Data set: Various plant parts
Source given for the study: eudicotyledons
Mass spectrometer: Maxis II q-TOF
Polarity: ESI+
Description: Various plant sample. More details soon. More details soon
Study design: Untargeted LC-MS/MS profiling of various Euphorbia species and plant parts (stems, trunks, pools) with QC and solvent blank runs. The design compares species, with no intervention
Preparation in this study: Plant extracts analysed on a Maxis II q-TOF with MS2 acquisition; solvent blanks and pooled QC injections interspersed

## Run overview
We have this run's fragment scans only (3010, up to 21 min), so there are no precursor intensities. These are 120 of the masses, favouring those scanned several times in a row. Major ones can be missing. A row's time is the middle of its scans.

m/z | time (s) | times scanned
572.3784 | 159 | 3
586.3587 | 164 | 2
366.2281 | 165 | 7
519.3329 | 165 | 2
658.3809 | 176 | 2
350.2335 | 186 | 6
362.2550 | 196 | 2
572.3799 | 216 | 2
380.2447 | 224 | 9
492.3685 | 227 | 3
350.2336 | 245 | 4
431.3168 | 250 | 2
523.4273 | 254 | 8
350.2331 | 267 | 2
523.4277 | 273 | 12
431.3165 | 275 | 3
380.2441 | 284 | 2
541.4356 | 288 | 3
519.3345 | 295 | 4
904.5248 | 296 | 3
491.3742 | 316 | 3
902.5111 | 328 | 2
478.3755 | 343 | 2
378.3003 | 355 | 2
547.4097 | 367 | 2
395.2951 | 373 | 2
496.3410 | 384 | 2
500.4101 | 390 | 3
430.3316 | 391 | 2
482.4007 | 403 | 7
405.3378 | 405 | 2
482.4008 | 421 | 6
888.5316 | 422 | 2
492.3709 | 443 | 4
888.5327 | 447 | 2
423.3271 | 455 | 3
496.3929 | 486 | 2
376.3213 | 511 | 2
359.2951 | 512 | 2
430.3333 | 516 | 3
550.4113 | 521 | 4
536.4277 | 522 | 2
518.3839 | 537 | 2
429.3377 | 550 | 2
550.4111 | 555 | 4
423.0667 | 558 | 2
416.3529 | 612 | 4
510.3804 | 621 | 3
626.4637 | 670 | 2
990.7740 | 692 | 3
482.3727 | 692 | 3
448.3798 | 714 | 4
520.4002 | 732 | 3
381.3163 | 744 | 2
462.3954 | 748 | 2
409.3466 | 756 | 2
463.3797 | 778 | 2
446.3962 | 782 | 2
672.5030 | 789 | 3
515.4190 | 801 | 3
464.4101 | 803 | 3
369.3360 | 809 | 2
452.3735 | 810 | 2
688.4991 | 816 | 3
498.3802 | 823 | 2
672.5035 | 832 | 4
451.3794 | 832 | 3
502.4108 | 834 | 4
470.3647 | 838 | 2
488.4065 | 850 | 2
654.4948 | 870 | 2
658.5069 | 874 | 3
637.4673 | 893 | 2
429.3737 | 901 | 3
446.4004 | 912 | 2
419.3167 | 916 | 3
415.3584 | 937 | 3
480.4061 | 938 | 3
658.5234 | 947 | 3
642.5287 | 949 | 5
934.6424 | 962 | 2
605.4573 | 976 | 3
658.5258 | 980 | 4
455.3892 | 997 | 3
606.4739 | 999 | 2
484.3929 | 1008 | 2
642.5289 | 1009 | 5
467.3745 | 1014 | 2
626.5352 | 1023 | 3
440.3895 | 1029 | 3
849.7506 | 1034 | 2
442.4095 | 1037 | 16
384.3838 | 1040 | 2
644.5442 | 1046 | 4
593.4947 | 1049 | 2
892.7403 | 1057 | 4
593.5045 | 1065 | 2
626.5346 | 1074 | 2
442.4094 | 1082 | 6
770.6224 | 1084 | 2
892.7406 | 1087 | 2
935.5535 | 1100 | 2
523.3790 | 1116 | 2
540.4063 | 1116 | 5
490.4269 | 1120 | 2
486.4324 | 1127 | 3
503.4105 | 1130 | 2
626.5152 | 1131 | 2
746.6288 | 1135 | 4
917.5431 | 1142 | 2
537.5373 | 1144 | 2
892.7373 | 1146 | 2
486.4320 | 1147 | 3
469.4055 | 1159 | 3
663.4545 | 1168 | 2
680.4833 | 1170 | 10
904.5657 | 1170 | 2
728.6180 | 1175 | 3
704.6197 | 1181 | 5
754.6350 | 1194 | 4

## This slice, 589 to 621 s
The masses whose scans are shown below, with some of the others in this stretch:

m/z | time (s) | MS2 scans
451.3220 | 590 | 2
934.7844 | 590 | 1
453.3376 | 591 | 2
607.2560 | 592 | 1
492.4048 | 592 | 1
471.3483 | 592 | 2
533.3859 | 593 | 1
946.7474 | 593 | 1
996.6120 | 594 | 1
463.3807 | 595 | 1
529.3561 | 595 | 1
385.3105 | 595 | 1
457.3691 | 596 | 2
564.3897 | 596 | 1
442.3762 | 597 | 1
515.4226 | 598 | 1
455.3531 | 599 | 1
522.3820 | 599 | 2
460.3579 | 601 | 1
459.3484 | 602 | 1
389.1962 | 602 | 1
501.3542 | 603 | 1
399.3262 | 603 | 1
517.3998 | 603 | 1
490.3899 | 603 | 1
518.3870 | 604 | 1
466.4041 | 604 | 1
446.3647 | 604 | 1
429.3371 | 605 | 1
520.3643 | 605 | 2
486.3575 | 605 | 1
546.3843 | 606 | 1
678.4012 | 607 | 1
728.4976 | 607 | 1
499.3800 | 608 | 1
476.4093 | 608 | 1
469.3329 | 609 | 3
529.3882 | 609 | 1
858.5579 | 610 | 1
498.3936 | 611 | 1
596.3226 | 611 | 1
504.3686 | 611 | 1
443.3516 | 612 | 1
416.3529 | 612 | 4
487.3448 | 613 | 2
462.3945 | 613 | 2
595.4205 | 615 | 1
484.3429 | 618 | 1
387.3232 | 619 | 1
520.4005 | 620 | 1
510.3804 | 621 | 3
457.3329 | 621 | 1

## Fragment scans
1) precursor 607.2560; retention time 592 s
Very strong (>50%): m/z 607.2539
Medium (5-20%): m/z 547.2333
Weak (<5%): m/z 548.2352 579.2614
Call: Neutral losses: CO to 579.2614, C2H4O2 to 547.2333. Ion formula probably C35H35N4O6+. This scan alone may not settle the call.

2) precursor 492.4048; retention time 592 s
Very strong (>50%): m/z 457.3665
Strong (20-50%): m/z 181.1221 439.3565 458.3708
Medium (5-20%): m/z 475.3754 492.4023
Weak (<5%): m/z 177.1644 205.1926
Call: Assigned ions: 457.3665 C30H49O3+, 181.1221 C11H17O2+. Ion C30H54NO4+, likely [M+NH4]+ of C30H50O4; structure open.

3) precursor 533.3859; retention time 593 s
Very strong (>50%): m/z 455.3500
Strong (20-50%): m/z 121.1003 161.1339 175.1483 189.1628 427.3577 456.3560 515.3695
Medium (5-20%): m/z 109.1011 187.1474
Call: Peaks explained: 455.3500 C30H47O3+, 427.3577 C29H47O2+, 189.1628 C14H21+. Ion formula probably C32H53O6+.

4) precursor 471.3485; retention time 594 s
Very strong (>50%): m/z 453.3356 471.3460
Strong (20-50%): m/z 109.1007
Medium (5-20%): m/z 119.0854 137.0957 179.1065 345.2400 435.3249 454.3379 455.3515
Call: Assigned product ions: 453.3356 C30H45O3+, 137.0957 C9H13O+, 109.1007 C8H13+. Ion formula C30H47O4+; adduct and structure open.

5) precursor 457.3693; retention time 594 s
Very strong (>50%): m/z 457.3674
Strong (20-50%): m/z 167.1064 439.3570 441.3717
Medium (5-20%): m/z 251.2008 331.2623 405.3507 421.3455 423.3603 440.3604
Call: Peaks explained: 439.3570 C30H47O2+, 331.2623 C22H35O2+, 251.2008 C16H27O2+, 167.1064 C10H15O2+. Ion formula C30H49O3+; adduct and structure open.

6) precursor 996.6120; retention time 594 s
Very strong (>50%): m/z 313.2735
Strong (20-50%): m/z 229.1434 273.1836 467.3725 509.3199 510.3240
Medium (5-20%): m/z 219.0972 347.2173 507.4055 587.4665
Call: Formula: undetermined. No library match.

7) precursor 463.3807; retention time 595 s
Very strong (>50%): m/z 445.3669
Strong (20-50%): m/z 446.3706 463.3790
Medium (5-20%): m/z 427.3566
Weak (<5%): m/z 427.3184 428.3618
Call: Ion formula probably C29H51O4+. Another ion of the same compound would help confirm this.

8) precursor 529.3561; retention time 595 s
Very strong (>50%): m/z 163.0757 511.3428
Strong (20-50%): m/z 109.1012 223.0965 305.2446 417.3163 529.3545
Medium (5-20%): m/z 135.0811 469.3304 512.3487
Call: Neutral losses: H2O to 511.3428. Assigned ions: 511.3428 C29H51O5S+, 223.0965 C12H15O4+, 163.0757 C10H11O2+. Ion formula probably C29H53O6S+.

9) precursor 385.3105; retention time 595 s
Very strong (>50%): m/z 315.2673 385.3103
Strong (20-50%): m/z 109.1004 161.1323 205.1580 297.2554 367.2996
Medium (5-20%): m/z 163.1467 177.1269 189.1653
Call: Fragments: 367.2996 C26H39O+, 315.2673 C22H35O+, 205.1580 C14H21O+, 109.1004 C8H13+. Ion formula C26H41O2+; adduct and structure open.

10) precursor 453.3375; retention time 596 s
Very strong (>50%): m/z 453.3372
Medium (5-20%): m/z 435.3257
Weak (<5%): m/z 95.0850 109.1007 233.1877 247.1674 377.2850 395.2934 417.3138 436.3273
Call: Peaks explained: 435.3257 C30H43O2+, 395.2934 C27H39O2+, 377.2850 C27H37O+, 109.1007 C8H13+. Ion formula C30H45O3+; adduct and structure open.

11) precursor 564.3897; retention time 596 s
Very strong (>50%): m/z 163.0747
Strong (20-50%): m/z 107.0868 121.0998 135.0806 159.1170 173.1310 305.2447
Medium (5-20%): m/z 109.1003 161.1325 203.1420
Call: Assigned product ions: 163.0747 C10H11O2+, 159.1170 C12H15+, 135.0806 C9H11O+. Ion C32H54NO7+, likely [M+NH4]+ of C32H50O7; structure open.

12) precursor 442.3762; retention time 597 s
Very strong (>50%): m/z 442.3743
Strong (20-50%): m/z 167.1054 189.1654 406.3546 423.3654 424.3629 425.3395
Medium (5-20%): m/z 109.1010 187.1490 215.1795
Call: Neutral losses: 2 H2O to 406.3546. Ion formula C30H49O2+; adduct and structure open. The selected precursor is its M+1 isotope peak.

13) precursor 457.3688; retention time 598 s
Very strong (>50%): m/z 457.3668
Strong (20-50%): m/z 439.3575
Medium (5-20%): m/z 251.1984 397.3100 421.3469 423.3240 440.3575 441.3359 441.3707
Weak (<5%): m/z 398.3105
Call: Assigned ions: 439.3575 C30H47O2+, 397.3100 C27H41O2+. Ion formula C30H49O3+; adduct and structure open.

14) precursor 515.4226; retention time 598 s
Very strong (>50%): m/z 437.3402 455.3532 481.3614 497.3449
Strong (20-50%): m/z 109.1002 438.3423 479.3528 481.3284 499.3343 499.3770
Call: Ion formula probably C32H55N2O3+. Another ion of the same compound would help confirm this.

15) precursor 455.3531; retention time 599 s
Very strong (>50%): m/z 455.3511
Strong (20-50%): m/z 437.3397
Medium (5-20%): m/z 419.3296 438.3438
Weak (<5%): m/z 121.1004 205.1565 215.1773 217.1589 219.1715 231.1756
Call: Fragment formulas: 437.3397 C30H45O2+, 419.3296 C30H43O+, 217.1589 C15H21O+. Ion formula C30H47O3+; adduct and structure open.

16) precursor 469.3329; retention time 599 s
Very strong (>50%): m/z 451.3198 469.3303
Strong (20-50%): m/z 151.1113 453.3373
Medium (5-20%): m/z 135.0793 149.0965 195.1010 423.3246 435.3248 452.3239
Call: Peaks explained: 451.3198 C30H43O3+, 151.1113 C10H15O+, 149.0965 C10H13O+. Ion formula C30H45O4+; adduct and structure open.

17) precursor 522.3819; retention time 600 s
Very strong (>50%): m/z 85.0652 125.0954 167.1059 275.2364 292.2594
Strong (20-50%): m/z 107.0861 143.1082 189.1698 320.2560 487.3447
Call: Neutral losses: H2O + NH3 to 487.3447. Ion formula probably C30H52NO6+. This scan alone may not settle the call.

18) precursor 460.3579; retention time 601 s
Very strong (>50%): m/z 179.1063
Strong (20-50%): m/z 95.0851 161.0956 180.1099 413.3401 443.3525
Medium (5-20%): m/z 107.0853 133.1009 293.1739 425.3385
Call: By mass alone: 107.0853 C8H11+, 95.0851 C7H11+. Candidate ion formulas, none certain: C25H51NO4P+, score 0.16. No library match.

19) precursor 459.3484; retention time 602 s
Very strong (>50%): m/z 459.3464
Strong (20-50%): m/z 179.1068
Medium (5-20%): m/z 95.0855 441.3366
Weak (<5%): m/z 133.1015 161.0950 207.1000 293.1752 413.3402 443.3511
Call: Fragment formulas: 441.3366 C29H45O3+, 413.3402 C28H45O2+, 293.1752 C17H25O4+, 179.1068 C11H15O2+, 95.0855 C7H11+. Ion formula C29H47O4+; adduct and structure open.

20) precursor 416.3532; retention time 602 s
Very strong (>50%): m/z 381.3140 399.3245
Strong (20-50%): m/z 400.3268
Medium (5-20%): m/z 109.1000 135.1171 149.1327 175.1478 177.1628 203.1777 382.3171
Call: Fragments: 399.3245 C27H43O2+, 381.3140 C27H41O+, 177.1628 C13H21+. Ion formula C27H46NO2+; adduct and structure open.

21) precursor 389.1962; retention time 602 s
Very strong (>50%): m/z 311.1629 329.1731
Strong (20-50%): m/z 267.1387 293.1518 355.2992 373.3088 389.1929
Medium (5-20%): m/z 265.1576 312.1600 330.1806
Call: Neutral losses: C2H4O2 to 329.1731. Peaks explained: 329.1731 C20H25O4+, 311.1629 C20H23O3+, 267.1387 C18H19O2+, 265.1576 C19H21O+. Ion C22H29O6+, likely [M+H]+ of C22H28O6; structure open.

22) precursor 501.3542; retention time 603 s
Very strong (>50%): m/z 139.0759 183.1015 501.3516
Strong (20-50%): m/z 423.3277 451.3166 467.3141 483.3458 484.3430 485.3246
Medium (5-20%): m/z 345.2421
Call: By mass alone: 139.0759 C8H11O2+. Candidate ion formulas, none certain: C29H50NaO5+, score 0.24. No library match.

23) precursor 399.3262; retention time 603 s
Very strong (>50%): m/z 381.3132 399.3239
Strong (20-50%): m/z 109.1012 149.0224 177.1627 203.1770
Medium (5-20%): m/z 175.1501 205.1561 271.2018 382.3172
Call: Ion formula C27H43O2+; adduct and structure open. This scan alone may not settle the call.

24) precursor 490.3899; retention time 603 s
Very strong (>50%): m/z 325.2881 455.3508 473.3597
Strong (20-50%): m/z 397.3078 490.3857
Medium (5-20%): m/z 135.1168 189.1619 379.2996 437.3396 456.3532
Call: Peaks explained: 455.3508 C30H47O3+, 437.3396 C30H45O2+, 397.3078 C27H41O2+, 379.2996 C27H39O+, 325.2881 C24H37+. Ion C30H52NO4+, likely [M+NH4]+ of C30H48O4; structure open.

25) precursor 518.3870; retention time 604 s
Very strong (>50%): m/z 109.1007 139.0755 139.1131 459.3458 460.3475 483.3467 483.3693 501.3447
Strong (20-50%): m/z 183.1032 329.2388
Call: Ion formula C31H52NO5+; adduct and structure open. This scan alone may not settle the call.

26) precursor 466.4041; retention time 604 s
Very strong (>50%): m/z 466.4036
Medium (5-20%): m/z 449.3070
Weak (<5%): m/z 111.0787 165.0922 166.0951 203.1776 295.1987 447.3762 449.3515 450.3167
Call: Ion formula C32H52NO+; adduct and structure open. This scan alone may not settle the call.

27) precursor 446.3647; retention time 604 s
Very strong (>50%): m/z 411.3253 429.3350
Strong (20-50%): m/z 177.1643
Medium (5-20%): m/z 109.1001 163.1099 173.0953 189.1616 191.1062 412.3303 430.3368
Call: Assigned ions: 429.3350 C28H45O3+, 411.3253 C28H43O2+, 177.1643 C13H21+. Ion C28H48NO3+, likely [M+NH4]+ of C28H44O3; structure open.

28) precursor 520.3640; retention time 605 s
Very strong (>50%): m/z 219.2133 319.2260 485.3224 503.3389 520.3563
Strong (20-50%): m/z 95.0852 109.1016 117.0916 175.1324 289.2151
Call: By mass alone: 117.0916 C6H13O2+, 109.1016 C8H13+, 95.0852 C7H11+. Formula: undetermined. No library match.

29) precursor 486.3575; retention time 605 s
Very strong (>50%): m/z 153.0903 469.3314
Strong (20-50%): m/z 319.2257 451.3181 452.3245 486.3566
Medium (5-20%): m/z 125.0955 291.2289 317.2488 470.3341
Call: Neutral losses: NH3 to 469.3314, H2O + NH3 to 451.3181. Assigned product ions: 469.3314 C30H45O4+, 451.3181 C30H43O3+, 319.2257 C20H31O3+, 153.0903 C9H13O2+. Ion formula probably C30H48NO4+.
Ranked candidates for C30H44O4 [M+NH4]+:
Ganoderic acid dm, CC(=CCCC(C)C1CCC2(C)C3=C(CCC12C)C1(C)CCC(=O)C(C)(C)C1CC3=O)C(=O)O: 13%
C=C(C)C1CCC2C(=CC3C(=C)C(C(C)CCC=C(C)C(=O)O)CCC32C)C1(C)CCC(=O)O: 9%
Meliasenin B, CC(C)=CCCC1C(=O)OC2CC3(C)C4=CC(=O)C5C(C)(C)C(O)CCC5(C)C4CCC3(C)C21: 3%
something else: 75%

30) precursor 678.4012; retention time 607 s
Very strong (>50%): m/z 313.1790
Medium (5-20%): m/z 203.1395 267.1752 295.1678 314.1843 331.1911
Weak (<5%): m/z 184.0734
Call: Assigned ions: 331.1911 C20H27O4+, 313.1790 C20H25O3+. Ion formula probably C40H56NO8+.

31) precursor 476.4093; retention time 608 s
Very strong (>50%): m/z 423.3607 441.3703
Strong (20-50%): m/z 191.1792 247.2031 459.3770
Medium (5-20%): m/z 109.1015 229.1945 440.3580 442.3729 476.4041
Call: Peaks explained: 441.3703 C30H49O2+, 423.3607 C30H47O+, 229.1945 C17H25+, 191.1792 C14H23+, 109.1015 C8H13+. Ion C30H54NO3+, likely [M+NH4]+ of C30H50O3; structure open.

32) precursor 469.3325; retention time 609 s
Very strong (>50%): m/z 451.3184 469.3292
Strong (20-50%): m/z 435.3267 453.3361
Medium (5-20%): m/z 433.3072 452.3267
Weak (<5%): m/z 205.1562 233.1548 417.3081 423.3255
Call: Fragment formulas: 451.3184 C30H43O3+, 423.3255 C29H43O2+, 233.1548 C15H21O2+. Ion formula C30H45O4+; adduct and structure open.

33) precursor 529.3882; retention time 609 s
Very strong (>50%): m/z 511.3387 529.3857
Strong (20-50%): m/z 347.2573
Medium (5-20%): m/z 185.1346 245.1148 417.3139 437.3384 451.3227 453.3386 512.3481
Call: Fragment formulas: 453.3386 C30H45O3+, 347.2573 C22H35O3+. Ion formula probably C33H53O5+.

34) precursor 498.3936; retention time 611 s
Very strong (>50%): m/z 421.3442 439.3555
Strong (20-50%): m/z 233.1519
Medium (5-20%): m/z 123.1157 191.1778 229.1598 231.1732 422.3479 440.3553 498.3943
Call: Ion formula C30H53NNaO3+; adduct and structure open. Another ion of the same compound would help confirm this.

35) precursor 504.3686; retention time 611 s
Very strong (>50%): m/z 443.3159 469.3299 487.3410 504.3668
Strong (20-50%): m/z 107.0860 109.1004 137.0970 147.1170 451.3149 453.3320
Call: Assigned product ions: 487.3410 C30H47O5+, 469.3299 C30H45O4+, 443.3159 C28H43O4+, 109.1004 C8H13+. Ion C30H50NO5+, likely [M+NH4]+ of C30H46O5; structure open.

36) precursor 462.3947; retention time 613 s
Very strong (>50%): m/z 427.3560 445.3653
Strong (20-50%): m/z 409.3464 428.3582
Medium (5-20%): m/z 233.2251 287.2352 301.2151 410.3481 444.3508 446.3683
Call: Assigned ions: 445.3653 C29H49O3+, 427.3560 C29H47O2+, 409.3464 C29H45O+. Ion C29H52NO3+, likely [M+NH4]+ of C29H48O3; structure open.

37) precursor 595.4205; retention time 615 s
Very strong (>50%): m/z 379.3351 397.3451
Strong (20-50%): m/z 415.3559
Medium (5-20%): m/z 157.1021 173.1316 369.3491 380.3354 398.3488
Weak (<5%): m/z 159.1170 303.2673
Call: Peaks explained: 415.3559 C28H47O2+, 397.3451 C28H45O+, 303.2673 C21H35O+, 173.1316 C13H17+, 159.1170 C12H15+, 157.1021 C12H13+. Ion C34H59O8+, likely [M+H]+ of C34H58O8; structure open.

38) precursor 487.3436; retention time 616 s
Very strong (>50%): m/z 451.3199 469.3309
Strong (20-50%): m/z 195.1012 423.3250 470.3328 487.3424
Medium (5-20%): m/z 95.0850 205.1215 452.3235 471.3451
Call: Peaks explained: 469.3309 C30H45O4+, 451.3199 C30H43O3+, 423.3250 C29H43O2+, 195.1012 C11H15O3+. Ion formula C30H47O5+; adduct and structure open.

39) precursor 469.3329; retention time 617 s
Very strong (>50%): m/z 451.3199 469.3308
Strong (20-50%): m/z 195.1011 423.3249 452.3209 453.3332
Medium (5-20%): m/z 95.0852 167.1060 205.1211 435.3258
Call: Assigned ions: 451.3199 C30H43O3+, 423.3249 C29H43O2+, 195.1011 C11H15O3+, 167.1060 C10H15O2+. Ion formula C30H45O4+; adduct and structure open.

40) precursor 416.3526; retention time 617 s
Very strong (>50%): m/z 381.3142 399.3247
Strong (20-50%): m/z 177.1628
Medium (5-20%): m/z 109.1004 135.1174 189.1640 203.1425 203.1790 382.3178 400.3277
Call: Assigned ions: 399.3247 C27H43O2+, 381.3142 C27H41O+. Ion formula C27H46NO2+; adduct and structure open.

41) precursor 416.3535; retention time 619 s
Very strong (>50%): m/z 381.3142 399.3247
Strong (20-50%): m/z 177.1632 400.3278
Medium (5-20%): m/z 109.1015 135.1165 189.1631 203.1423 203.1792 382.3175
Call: Fragment formulas: 399.3247 C27H43O2+, 381.3142 C27H41O+, 189.1631 C14H21+, 177.1632 C13H21+. Ion formula C27H46NO2+; adduct and structure open.

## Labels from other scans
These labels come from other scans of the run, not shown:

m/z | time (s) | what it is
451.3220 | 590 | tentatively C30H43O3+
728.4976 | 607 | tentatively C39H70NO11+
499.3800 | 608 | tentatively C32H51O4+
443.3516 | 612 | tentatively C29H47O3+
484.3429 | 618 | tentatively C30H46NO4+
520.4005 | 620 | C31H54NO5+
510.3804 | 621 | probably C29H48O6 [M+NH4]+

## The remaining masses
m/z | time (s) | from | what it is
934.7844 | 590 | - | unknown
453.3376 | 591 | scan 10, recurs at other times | C30H45O3+ (perhaps background, or a peak's tail)
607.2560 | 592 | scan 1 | tentatively C35H35N4O6+
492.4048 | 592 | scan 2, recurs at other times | probably C30H50O4 [M+NH4]+ (perhaps background, or a peak's tail)
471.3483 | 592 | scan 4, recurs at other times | C30H47O4+ (perhaps background, or a peak's tail)
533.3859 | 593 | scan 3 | tentatively C32H53O6+
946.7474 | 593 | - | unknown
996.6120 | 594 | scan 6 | unknown
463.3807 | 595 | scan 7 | tentatively C29H51O4+
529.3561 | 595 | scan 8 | tentatively C29H53O6S+
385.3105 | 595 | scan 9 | C26H41O2+
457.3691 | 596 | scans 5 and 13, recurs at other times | C30H49O3+ (perhaps background, or a peak's tail)
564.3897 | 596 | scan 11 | probably C32H50O7 [M+NH4]+
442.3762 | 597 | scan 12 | perhaps an isotope peak of C30H49O2+
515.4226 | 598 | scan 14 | tentatively C32H55N2O3+
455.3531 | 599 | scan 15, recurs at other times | C30H47O3+ (perhaps background, or a peak's tail)
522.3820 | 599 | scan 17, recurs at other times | tentatively C30H52NO6+ (perhaps background, or a peak's tail)
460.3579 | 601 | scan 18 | unknown
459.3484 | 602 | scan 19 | C29H47O4+
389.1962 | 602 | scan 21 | probably C22H28O6 [M+H]+
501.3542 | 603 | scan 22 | unknown
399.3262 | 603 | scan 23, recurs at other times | probably C27H43O2+ (perhaps background, or a peak's tail)
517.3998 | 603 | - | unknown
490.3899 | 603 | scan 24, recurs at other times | probably C30H48O4 [M+NH4]+ (perhaps background, or a peak's tail)
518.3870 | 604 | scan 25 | probably C31H52NO5+
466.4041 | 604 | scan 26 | probably C32H52NO+
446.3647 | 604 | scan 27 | probably C28H44O3 [M+NH4]+
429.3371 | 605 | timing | probably [M+H]+ of the molecule that gives 446.3647 (C28H44O3)
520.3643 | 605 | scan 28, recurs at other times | unknown (perhaps background, or a peak's tail)
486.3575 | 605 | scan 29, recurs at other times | tentatively C30H48NO4+ (perhaps background, or a peak's tail)
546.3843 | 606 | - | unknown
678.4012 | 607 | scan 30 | tentatively C40H56NO8+
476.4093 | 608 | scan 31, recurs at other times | probably C30H50O3 [M+NH4]+ (perhaps background, or a peak's tail)
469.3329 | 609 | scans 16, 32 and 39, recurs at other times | C30H45O4+ (perhaps background, or a peak's tail)
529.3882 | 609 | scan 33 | tentatively C33H53O5+
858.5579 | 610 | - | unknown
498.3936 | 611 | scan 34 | probably C30H53NNaO3+
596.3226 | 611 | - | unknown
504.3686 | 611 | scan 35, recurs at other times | probably C30H46O5 [M+NH4]+ (perhaps background, or a peak's tail)
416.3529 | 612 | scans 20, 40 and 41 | C27H46NO2+
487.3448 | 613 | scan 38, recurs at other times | C30H47O5+ (perhaps background, or a peak's tail)
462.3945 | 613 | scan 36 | probably C29H48O3 [M+NH4]+
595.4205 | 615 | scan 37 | probably C34H58O8 [M+H]+
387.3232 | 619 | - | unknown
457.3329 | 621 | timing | probably [M+H-2H2O]+ of the molecule that gives 510.3804 (C29H48O6)

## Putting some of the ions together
- At 604 s, 2 masses probably come from one molecule, C28H44O3: 446.3647 [M+NH4]+ and 429.3371 [M+H]+.
- At 621 s, 2 masses probably come from one molecule, C29H48O6: 510.3804 [M+NH4]+ and 457.3329 [M+H-2H2O]+.